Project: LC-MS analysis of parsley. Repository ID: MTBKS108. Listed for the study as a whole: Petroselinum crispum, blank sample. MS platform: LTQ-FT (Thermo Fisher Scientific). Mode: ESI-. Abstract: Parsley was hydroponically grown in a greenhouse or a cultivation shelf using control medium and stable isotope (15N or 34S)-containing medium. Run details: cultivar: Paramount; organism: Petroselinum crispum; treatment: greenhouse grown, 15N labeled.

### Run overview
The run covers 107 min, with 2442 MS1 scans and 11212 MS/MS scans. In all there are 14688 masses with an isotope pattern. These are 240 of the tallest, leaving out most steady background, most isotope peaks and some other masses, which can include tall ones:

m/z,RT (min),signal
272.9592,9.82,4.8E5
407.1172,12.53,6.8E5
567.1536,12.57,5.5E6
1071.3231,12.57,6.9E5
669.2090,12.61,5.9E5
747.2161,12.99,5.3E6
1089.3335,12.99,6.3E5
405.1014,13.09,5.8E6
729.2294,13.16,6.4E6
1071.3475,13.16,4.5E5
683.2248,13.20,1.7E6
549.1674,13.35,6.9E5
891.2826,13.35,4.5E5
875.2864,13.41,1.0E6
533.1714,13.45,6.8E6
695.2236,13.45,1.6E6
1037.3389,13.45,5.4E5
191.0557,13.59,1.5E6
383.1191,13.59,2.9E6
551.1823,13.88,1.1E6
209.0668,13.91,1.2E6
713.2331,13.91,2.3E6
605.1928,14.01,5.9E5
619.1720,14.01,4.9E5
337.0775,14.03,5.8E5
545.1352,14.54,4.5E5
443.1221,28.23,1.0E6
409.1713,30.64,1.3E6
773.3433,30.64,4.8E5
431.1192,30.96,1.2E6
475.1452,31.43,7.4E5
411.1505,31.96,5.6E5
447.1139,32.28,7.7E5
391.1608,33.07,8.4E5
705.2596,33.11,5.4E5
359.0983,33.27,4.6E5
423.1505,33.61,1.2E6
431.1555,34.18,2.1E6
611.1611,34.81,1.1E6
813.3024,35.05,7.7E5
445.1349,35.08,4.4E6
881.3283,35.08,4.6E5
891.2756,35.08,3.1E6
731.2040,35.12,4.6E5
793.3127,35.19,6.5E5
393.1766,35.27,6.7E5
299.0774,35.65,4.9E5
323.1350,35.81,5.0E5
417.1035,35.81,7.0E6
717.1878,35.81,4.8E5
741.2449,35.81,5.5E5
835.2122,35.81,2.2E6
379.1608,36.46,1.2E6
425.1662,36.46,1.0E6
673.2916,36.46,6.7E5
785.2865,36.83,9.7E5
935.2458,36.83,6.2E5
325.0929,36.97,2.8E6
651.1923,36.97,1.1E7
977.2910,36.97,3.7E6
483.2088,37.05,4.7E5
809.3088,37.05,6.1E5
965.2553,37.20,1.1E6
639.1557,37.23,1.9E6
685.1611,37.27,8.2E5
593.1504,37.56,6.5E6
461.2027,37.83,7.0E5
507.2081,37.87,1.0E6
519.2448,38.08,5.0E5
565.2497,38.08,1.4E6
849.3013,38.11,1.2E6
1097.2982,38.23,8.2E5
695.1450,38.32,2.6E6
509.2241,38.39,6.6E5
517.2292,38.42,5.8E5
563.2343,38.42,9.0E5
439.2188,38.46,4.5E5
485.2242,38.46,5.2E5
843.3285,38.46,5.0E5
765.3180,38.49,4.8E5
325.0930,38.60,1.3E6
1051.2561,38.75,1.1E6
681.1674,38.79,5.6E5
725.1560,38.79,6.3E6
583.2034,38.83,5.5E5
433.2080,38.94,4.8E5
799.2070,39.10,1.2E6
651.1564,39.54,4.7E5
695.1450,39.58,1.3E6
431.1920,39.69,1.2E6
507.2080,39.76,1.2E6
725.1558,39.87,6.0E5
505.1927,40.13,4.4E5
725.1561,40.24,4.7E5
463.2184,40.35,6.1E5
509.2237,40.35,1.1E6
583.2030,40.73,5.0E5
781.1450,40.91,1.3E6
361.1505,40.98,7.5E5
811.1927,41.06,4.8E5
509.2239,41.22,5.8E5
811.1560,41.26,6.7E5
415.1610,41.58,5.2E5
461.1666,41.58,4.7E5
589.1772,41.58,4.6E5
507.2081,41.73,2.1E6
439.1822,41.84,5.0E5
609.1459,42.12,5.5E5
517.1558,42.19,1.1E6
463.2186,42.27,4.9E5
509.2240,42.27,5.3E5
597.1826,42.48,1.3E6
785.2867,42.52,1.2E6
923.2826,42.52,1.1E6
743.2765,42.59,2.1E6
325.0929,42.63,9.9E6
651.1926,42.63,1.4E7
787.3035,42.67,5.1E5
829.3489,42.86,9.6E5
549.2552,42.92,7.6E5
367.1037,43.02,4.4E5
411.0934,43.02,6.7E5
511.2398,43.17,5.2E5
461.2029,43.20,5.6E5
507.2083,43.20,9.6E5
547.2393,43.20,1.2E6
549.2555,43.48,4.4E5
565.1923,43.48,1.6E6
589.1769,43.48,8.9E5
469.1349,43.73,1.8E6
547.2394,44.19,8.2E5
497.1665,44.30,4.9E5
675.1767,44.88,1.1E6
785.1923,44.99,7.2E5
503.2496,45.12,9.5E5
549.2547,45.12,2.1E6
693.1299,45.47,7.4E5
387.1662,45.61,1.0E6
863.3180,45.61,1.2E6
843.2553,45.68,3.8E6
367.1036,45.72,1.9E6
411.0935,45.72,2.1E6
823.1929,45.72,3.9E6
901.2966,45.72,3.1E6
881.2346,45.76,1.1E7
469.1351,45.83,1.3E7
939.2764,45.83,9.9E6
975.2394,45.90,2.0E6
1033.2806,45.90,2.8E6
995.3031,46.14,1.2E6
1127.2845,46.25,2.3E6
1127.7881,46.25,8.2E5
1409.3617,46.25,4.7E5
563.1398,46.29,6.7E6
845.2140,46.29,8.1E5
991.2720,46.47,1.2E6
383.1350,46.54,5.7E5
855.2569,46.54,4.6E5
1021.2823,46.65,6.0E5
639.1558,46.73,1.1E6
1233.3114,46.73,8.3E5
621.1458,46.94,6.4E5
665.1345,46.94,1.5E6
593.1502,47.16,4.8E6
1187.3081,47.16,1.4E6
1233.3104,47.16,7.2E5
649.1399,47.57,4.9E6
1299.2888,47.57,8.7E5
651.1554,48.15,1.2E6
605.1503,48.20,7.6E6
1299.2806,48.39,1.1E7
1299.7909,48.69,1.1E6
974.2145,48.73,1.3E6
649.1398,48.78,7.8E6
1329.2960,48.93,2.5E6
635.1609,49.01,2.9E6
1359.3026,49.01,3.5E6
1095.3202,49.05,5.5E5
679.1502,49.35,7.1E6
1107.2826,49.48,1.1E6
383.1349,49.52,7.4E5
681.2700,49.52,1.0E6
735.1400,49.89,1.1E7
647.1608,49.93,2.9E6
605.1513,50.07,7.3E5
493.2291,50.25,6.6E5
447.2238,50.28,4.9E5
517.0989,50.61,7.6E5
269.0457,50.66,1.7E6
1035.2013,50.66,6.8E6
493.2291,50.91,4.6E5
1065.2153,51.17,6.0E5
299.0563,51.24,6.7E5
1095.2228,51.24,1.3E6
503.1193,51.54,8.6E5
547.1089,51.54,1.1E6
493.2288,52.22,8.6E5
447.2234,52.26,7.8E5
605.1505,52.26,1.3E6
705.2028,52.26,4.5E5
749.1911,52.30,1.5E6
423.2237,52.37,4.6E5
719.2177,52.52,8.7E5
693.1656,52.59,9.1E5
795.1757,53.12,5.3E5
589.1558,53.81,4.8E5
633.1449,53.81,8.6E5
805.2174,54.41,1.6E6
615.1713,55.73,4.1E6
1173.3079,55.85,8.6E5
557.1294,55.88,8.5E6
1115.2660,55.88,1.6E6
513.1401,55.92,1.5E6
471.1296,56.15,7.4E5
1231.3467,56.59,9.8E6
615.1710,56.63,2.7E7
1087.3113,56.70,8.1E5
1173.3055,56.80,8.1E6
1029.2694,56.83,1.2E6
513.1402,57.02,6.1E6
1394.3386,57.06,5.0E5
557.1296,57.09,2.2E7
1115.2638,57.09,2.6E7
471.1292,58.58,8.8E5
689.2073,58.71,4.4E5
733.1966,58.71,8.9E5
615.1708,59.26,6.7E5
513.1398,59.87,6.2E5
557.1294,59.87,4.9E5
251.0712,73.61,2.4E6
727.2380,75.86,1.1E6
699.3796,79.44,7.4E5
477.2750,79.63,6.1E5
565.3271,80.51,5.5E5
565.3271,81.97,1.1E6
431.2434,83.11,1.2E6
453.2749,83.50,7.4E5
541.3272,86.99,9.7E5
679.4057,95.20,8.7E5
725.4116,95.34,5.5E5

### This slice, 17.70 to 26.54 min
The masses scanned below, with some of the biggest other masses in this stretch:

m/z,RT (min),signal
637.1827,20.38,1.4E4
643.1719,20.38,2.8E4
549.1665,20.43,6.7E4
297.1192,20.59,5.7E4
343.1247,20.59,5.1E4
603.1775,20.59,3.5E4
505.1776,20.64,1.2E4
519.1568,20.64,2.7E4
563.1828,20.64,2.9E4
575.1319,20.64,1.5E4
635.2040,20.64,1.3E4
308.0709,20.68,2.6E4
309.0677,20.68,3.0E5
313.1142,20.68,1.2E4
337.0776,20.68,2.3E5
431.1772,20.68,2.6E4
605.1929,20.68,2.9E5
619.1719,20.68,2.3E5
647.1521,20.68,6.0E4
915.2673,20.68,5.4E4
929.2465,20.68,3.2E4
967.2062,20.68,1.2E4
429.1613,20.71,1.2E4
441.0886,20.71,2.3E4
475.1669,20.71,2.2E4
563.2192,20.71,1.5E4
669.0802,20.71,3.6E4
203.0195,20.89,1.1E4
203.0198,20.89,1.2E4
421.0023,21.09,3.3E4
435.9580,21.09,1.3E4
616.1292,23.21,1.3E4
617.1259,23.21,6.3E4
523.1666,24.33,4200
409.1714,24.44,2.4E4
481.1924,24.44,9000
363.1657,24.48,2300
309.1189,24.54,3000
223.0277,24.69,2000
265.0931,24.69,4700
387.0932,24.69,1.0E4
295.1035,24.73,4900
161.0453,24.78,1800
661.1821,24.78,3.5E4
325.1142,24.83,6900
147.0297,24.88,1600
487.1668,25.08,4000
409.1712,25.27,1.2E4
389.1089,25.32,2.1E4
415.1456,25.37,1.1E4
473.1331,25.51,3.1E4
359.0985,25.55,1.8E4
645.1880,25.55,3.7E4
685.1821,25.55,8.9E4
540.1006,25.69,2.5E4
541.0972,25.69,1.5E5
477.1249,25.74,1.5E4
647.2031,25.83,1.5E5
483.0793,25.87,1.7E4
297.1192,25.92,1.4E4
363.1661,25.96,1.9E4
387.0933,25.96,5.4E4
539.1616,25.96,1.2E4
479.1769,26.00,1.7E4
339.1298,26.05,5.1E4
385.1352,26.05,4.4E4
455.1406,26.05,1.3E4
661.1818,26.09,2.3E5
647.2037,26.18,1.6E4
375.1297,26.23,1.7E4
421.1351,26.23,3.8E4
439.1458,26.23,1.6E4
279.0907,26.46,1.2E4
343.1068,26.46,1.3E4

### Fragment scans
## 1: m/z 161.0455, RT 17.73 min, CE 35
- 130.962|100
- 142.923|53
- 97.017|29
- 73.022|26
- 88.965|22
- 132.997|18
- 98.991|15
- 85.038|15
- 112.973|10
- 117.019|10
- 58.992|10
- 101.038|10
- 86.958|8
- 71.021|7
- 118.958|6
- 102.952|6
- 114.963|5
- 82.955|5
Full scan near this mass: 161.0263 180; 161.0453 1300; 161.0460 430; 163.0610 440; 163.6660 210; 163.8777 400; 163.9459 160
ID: Best ion formula, uncertain: C6H9O5-. Much of the strong signal is not assigned to this ion.

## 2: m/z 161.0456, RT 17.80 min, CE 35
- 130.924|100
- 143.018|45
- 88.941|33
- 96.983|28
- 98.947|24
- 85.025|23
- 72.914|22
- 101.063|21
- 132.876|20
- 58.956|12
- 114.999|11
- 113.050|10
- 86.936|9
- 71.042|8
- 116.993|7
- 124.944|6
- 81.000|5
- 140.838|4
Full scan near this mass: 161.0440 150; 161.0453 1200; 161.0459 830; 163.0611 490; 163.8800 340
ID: Ion C6H9O5-, likely [M-H]- of C6H10O5; structure open. Much of the strong signal is not assigned to this ion.

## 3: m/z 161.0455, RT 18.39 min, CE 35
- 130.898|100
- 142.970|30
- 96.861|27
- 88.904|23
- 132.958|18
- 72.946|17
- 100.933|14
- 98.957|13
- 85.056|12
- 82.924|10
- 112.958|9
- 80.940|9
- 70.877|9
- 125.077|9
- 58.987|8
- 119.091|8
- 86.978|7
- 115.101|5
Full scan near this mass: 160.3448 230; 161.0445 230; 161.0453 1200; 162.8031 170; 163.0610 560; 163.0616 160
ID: Best ion formula, uncertain: C6H9O5-. A better scan would help confirm this. Much of the strong signal is not assigned to this ion.

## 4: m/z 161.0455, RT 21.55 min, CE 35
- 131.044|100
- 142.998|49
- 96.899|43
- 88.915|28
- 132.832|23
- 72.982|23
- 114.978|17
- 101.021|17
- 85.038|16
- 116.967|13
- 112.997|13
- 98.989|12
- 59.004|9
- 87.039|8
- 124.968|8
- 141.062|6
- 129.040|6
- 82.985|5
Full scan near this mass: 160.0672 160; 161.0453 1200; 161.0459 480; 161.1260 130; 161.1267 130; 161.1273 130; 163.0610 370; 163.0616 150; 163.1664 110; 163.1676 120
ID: Best ion formula, uncertain: C6H9O5-. A better scan would help confirm this. Much of the strong signal is not assigned to this ion.

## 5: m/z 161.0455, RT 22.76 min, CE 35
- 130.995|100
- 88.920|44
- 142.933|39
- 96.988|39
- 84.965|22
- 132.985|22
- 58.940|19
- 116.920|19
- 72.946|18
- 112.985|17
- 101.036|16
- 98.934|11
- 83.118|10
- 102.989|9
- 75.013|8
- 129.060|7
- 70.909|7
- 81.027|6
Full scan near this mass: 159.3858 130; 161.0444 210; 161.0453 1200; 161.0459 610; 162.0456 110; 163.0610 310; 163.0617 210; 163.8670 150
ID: Best ion formula, uncertain: C6H9O5-. Much of the strong signal is not assigned to this ion.

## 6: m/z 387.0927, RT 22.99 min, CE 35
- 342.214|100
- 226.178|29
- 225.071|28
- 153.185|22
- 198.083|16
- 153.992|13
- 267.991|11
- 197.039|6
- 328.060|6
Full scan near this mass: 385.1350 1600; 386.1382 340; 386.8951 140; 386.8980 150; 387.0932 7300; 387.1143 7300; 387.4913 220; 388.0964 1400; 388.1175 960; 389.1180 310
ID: Best ion formula, uncertain: C16H19O11-. A better scan would help confirm this. Much of the strong signal is not assigned to this ion. The spectrum may be mixed.

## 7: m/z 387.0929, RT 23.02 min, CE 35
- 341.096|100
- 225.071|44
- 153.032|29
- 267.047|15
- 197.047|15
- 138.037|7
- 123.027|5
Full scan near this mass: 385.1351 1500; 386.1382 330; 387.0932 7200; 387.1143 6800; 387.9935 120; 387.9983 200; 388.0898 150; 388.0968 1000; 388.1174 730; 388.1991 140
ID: Best ion formula, uncertain: C16H19O11-. A better scan would help confirm this. Much of the strong signal is not assigned to this ion. The spectrum may be mixed.

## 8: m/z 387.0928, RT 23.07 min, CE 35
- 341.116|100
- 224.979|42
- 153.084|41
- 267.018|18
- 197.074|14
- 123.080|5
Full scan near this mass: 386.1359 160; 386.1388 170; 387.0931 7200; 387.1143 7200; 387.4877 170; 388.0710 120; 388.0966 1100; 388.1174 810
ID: Best ion formula, uncertain: C16H19O11-. A better scan would help confirm this. Much of the strong signal is not assigned to this ion. The spectrum may be mixed.

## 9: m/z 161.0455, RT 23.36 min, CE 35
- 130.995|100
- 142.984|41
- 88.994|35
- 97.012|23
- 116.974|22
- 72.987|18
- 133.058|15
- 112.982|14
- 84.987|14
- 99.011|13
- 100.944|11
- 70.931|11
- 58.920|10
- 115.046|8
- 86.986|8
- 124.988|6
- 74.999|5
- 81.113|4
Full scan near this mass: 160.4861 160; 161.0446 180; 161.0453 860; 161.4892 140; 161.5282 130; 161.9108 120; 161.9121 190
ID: Best ion formula, uncertain: C6H9O5-. Much of the strong signal is not assigned to this ion.

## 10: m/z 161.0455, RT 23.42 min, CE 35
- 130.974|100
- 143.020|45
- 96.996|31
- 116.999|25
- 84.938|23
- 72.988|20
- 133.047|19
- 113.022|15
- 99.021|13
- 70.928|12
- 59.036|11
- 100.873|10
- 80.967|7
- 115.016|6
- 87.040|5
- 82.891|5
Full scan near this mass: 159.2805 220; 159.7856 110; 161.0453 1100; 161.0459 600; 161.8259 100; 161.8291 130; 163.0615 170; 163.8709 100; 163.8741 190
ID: Best ion formula, uncertain: C6H9O5-. Much of the strong signal is not assigned to this ion.

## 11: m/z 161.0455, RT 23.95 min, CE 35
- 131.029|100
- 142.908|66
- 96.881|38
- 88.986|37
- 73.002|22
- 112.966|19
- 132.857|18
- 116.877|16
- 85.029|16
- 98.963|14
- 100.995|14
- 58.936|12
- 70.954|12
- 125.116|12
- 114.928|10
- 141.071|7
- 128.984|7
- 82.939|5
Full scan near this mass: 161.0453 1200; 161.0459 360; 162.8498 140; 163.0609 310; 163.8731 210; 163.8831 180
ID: Best ion formula, uncertain: C6H9O5-. Much of the strong signal is not assigned to this ion.

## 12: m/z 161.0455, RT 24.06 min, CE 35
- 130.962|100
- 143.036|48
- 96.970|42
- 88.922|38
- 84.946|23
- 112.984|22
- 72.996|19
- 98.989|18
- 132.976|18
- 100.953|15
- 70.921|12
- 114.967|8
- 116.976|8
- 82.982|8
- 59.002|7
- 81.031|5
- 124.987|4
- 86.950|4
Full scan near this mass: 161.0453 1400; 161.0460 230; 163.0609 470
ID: Best ion formula, uncertain: C6H9O5-. Much of the strong signal is not assigned to this ion.

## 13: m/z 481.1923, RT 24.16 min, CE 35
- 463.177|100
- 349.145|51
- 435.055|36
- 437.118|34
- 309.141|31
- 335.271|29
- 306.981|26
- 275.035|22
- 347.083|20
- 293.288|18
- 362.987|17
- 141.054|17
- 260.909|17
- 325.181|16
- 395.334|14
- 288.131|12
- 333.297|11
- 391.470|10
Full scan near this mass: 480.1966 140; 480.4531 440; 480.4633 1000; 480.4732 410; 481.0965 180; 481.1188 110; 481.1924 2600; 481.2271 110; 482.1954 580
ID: Best ion formula, uncertain: C20H33O13-. A better scan would help confirm this. Much of the strong signal is not assigned to this ion.

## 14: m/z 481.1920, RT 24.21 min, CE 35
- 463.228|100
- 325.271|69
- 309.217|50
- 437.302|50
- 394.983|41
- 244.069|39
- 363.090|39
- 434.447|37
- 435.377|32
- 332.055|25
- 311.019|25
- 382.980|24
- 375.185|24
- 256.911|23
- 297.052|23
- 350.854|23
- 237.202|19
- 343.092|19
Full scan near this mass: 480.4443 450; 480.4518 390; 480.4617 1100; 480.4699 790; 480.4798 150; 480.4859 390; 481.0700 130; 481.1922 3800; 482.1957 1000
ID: Best ion formula, uncertain: C20H33O13-. A better scan would help confirm this. Much of the strong signal is not assigned to this ion.

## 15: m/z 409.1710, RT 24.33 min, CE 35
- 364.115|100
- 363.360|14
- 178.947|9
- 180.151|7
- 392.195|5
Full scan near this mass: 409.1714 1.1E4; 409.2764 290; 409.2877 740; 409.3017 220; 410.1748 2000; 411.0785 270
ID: Best ion formula, uncertain: C17H29O11-. A better scan would help confirm this. Much of the strong signal is not assigned to this ion.

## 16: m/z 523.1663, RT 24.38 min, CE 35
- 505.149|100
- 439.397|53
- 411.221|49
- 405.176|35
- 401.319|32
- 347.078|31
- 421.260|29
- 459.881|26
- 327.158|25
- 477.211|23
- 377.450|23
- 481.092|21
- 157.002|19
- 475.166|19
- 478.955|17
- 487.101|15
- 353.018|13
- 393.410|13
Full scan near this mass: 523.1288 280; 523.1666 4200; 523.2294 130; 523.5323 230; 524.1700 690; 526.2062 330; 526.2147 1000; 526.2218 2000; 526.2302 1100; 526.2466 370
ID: Best ion formula, uncertain: C19H30F3O13-. Another ion of the same compound would help confirm this. Much of the strong signal is not assigned to this ion.

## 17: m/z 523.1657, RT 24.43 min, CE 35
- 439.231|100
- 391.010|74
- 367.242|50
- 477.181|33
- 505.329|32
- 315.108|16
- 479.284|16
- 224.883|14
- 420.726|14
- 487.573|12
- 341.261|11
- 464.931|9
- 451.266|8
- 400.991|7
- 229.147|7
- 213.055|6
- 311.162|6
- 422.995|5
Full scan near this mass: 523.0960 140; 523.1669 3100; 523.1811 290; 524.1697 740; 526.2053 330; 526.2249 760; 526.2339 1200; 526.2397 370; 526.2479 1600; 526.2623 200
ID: Best ion formula, uncertain: C19H30F3O13-. Another ion of the same compound would help confirm this. Much of the strong signal is not assigned to this ion.

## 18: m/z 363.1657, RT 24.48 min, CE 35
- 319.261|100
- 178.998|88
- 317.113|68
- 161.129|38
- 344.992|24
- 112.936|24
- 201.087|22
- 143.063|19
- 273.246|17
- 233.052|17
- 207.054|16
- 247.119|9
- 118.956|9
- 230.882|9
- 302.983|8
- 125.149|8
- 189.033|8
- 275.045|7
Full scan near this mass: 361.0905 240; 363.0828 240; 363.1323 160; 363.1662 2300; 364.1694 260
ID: Best ion formula, uncertain: C16H27O9-. Another ion of the same compound would help confirm this. Much of the strong signal is not assigned to this ion.

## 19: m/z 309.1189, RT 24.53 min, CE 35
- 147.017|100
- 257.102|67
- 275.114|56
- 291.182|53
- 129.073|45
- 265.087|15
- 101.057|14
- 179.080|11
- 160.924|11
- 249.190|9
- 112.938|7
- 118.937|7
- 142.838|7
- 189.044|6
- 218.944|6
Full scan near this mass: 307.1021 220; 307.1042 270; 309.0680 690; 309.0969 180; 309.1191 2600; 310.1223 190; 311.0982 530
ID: Candidate ion formulas, none certain: C13H17N4O5-, score 0.08. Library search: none.

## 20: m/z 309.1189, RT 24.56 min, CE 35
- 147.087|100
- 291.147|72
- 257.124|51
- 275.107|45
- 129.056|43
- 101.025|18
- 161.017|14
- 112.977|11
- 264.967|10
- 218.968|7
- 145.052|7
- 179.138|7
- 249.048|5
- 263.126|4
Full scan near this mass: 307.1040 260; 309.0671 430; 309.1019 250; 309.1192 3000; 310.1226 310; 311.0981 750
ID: Best ion formula, uncertain: C12H21O9-.

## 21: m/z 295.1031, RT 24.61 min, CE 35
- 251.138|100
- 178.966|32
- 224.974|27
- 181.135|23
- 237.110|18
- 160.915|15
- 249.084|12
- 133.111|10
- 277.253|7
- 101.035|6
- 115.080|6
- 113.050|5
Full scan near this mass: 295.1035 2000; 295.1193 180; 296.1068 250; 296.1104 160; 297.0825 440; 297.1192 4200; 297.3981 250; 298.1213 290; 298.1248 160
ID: Best ion formula, uncertain: C11H19O9-. Another ion of the same compound would help confirm this. Much of the strong signal is not assigned to this ion.

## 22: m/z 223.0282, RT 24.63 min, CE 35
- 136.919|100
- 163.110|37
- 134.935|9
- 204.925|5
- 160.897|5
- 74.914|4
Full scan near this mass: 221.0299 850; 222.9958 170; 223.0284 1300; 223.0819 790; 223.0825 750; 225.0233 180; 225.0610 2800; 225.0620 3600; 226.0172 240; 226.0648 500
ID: Reads as inorganic or metal-containing ion. (p = 0.65) The spectrum may be mixed.

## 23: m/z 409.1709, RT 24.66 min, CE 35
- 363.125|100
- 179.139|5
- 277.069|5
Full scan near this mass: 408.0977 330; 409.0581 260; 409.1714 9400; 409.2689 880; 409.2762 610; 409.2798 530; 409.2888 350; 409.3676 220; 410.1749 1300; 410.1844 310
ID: Best ion formula, uncertain: C17H29O11-. A better scan would help confirm this. Much of the strong signal is not assigned to this ion.

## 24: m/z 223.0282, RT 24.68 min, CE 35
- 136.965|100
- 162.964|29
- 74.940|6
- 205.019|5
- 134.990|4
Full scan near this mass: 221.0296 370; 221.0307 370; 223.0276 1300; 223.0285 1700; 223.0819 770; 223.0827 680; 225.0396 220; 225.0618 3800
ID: Reads as inorganic or metal-containing ion. (p = 0.65) The spectrum may be mixed.

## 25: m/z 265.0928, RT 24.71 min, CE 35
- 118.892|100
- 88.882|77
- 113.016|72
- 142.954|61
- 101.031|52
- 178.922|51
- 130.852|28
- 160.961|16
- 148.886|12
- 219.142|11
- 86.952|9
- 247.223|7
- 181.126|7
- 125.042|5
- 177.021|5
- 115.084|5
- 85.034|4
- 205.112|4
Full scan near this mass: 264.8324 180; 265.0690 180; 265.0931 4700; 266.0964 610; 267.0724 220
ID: Best ion formula, uncertain: C10H17O8-. Another ion of the same compound would help confirm this. Much of the strong signal is not assigned to this ion.

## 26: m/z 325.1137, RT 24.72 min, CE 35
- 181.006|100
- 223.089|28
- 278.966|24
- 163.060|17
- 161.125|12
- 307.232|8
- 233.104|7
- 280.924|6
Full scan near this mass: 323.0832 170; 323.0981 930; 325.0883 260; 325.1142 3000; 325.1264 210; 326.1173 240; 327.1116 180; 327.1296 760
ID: Best ion formula, uncertain: C12H21O10-. A better scan would help confirm this. Much of the strong signal is not assigned to this ion.

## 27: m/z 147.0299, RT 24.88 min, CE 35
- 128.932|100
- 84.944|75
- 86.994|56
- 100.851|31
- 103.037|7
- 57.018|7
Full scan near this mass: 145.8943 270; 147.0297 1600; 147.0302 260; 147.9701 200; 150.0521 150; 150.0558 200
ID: Best ion formula, uncertain: C5H7O5-. Much of the strong signal is not assigned to this ion.

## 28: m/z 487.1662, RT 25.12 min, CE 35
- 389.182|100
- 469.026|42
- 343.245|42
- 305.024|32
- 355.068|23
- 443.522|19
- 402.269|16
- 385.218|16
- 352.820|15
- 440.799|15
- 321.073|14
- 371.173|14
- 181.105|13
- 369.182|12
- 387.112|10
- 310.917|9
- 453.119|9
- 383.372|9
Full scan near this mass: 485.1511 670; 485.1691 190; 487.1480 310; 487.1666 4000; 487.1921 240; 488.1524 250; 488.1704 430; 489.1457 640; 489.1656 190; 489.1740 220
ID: Best ion formula, uncertain: C18H31O15-. A better scan would help confirm this. Much of the strong signal is not assigned to this ion.

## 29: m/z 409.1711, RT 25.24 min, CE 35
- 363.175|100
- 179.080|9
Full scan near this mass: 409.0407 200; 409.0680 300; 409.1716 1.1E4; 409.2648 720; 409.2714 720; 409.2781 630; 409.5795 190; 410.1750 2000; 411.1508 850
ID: Composition C17H29O11-; not identified further. A better scan would help confirm this. Much of the strong signal is not assigned to this ion.

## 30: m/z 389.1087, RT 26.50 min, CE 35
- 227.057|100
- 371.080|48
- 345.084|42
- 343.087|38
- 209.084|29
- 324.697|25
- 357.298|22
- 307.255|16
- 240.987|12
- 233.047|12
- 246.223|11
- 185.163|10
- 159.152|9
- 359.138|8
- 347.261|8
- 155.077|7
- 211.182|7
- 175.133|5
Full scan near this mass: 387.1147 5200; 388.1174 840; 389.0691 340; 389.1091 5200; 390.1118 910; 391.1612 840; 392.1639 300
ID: Best ion formula, uncertain: C16H21O11-. Much of the strong signal is not assigned to this ion.

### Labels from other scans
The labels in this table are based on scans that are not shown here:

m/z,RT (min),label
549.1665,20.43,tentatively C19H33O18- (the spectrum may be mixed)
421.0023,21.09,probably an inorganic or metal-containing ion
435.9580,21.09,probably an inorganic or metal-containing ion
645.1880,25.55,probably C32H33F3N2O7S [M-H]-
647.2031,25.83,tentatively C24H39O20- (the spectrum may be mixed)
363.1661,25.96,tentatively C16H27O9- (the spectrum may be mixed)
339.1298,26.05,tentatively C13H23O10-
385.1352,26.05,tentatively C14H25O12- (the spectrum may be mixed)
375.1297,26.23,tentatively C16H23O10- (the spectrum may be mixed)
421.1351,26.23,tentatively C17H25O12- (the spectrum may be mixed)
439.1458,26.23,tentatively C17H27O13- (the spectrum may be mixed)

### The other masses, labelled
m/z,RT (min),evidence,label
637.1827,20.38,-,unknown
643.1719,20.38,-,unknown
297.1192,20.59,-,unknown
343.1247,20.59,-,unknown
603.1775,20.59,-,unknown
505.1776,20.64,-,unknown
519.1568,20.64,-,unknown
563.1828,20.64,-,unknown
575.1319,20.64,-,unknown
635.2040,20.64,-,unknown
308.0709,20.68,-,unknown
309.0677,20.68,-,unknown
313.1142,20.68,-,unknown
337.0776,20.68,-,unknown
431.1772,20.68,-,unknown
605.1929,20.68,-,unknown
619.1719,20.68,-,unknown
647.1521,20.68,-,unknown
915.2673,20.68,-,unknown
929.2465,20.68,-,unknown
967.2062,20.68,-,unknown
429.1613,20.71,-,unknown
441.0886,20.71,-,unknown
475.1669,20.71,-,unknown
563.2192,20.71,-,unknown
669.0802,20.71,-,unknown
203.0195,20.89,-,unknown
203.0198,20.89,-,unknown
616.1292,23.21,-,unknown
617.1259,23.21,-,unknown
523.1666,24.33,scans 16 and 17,tentatively C19H30F3O13- (the spectrum may be mixed)
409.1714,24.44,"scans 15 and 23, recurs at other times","tentatively C17H29O11- (the spectrum may be mixed) (perhaps background, or a peak's tail)"
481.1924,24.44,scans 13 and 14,tentatively C20H33O13- (the spectrum may be mixed)
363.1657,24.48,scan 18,tentatively C16H27O9- (the spectrum may be mixed)
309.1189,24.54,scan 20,tentatively C12H21O9-
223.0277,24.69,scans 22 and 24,probably an inorganic or metal-containing ion
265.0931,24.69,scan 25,tentatively C10H17O8- (the spectrum may be mixed)
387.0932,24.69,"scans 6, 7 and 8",tentatively C16H19O11- (the spectrum may be mixed)
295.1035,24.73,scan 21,tentatively C11H19O9- (the spectrum may be mixed)
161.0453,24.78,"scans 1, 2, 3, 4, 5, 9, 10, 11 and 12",probably C6H10O5 [M-H]- (the spectrum may be mixed)
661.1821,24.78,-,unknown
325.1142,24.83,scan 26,tentatively C12H21O10- (the spectrum may be mixed)
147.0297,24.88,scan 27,tentatively C5H7O5- (the spectrum may be mixed)
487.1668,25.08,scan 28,tentatively C18H31O15- (the spectrum may be mixed)
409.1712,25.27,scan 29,probably C17H29O11- (the spectrum may be mixed)
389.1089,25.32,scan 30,tentatively C16H21O11- (the spectrum may be mixed)
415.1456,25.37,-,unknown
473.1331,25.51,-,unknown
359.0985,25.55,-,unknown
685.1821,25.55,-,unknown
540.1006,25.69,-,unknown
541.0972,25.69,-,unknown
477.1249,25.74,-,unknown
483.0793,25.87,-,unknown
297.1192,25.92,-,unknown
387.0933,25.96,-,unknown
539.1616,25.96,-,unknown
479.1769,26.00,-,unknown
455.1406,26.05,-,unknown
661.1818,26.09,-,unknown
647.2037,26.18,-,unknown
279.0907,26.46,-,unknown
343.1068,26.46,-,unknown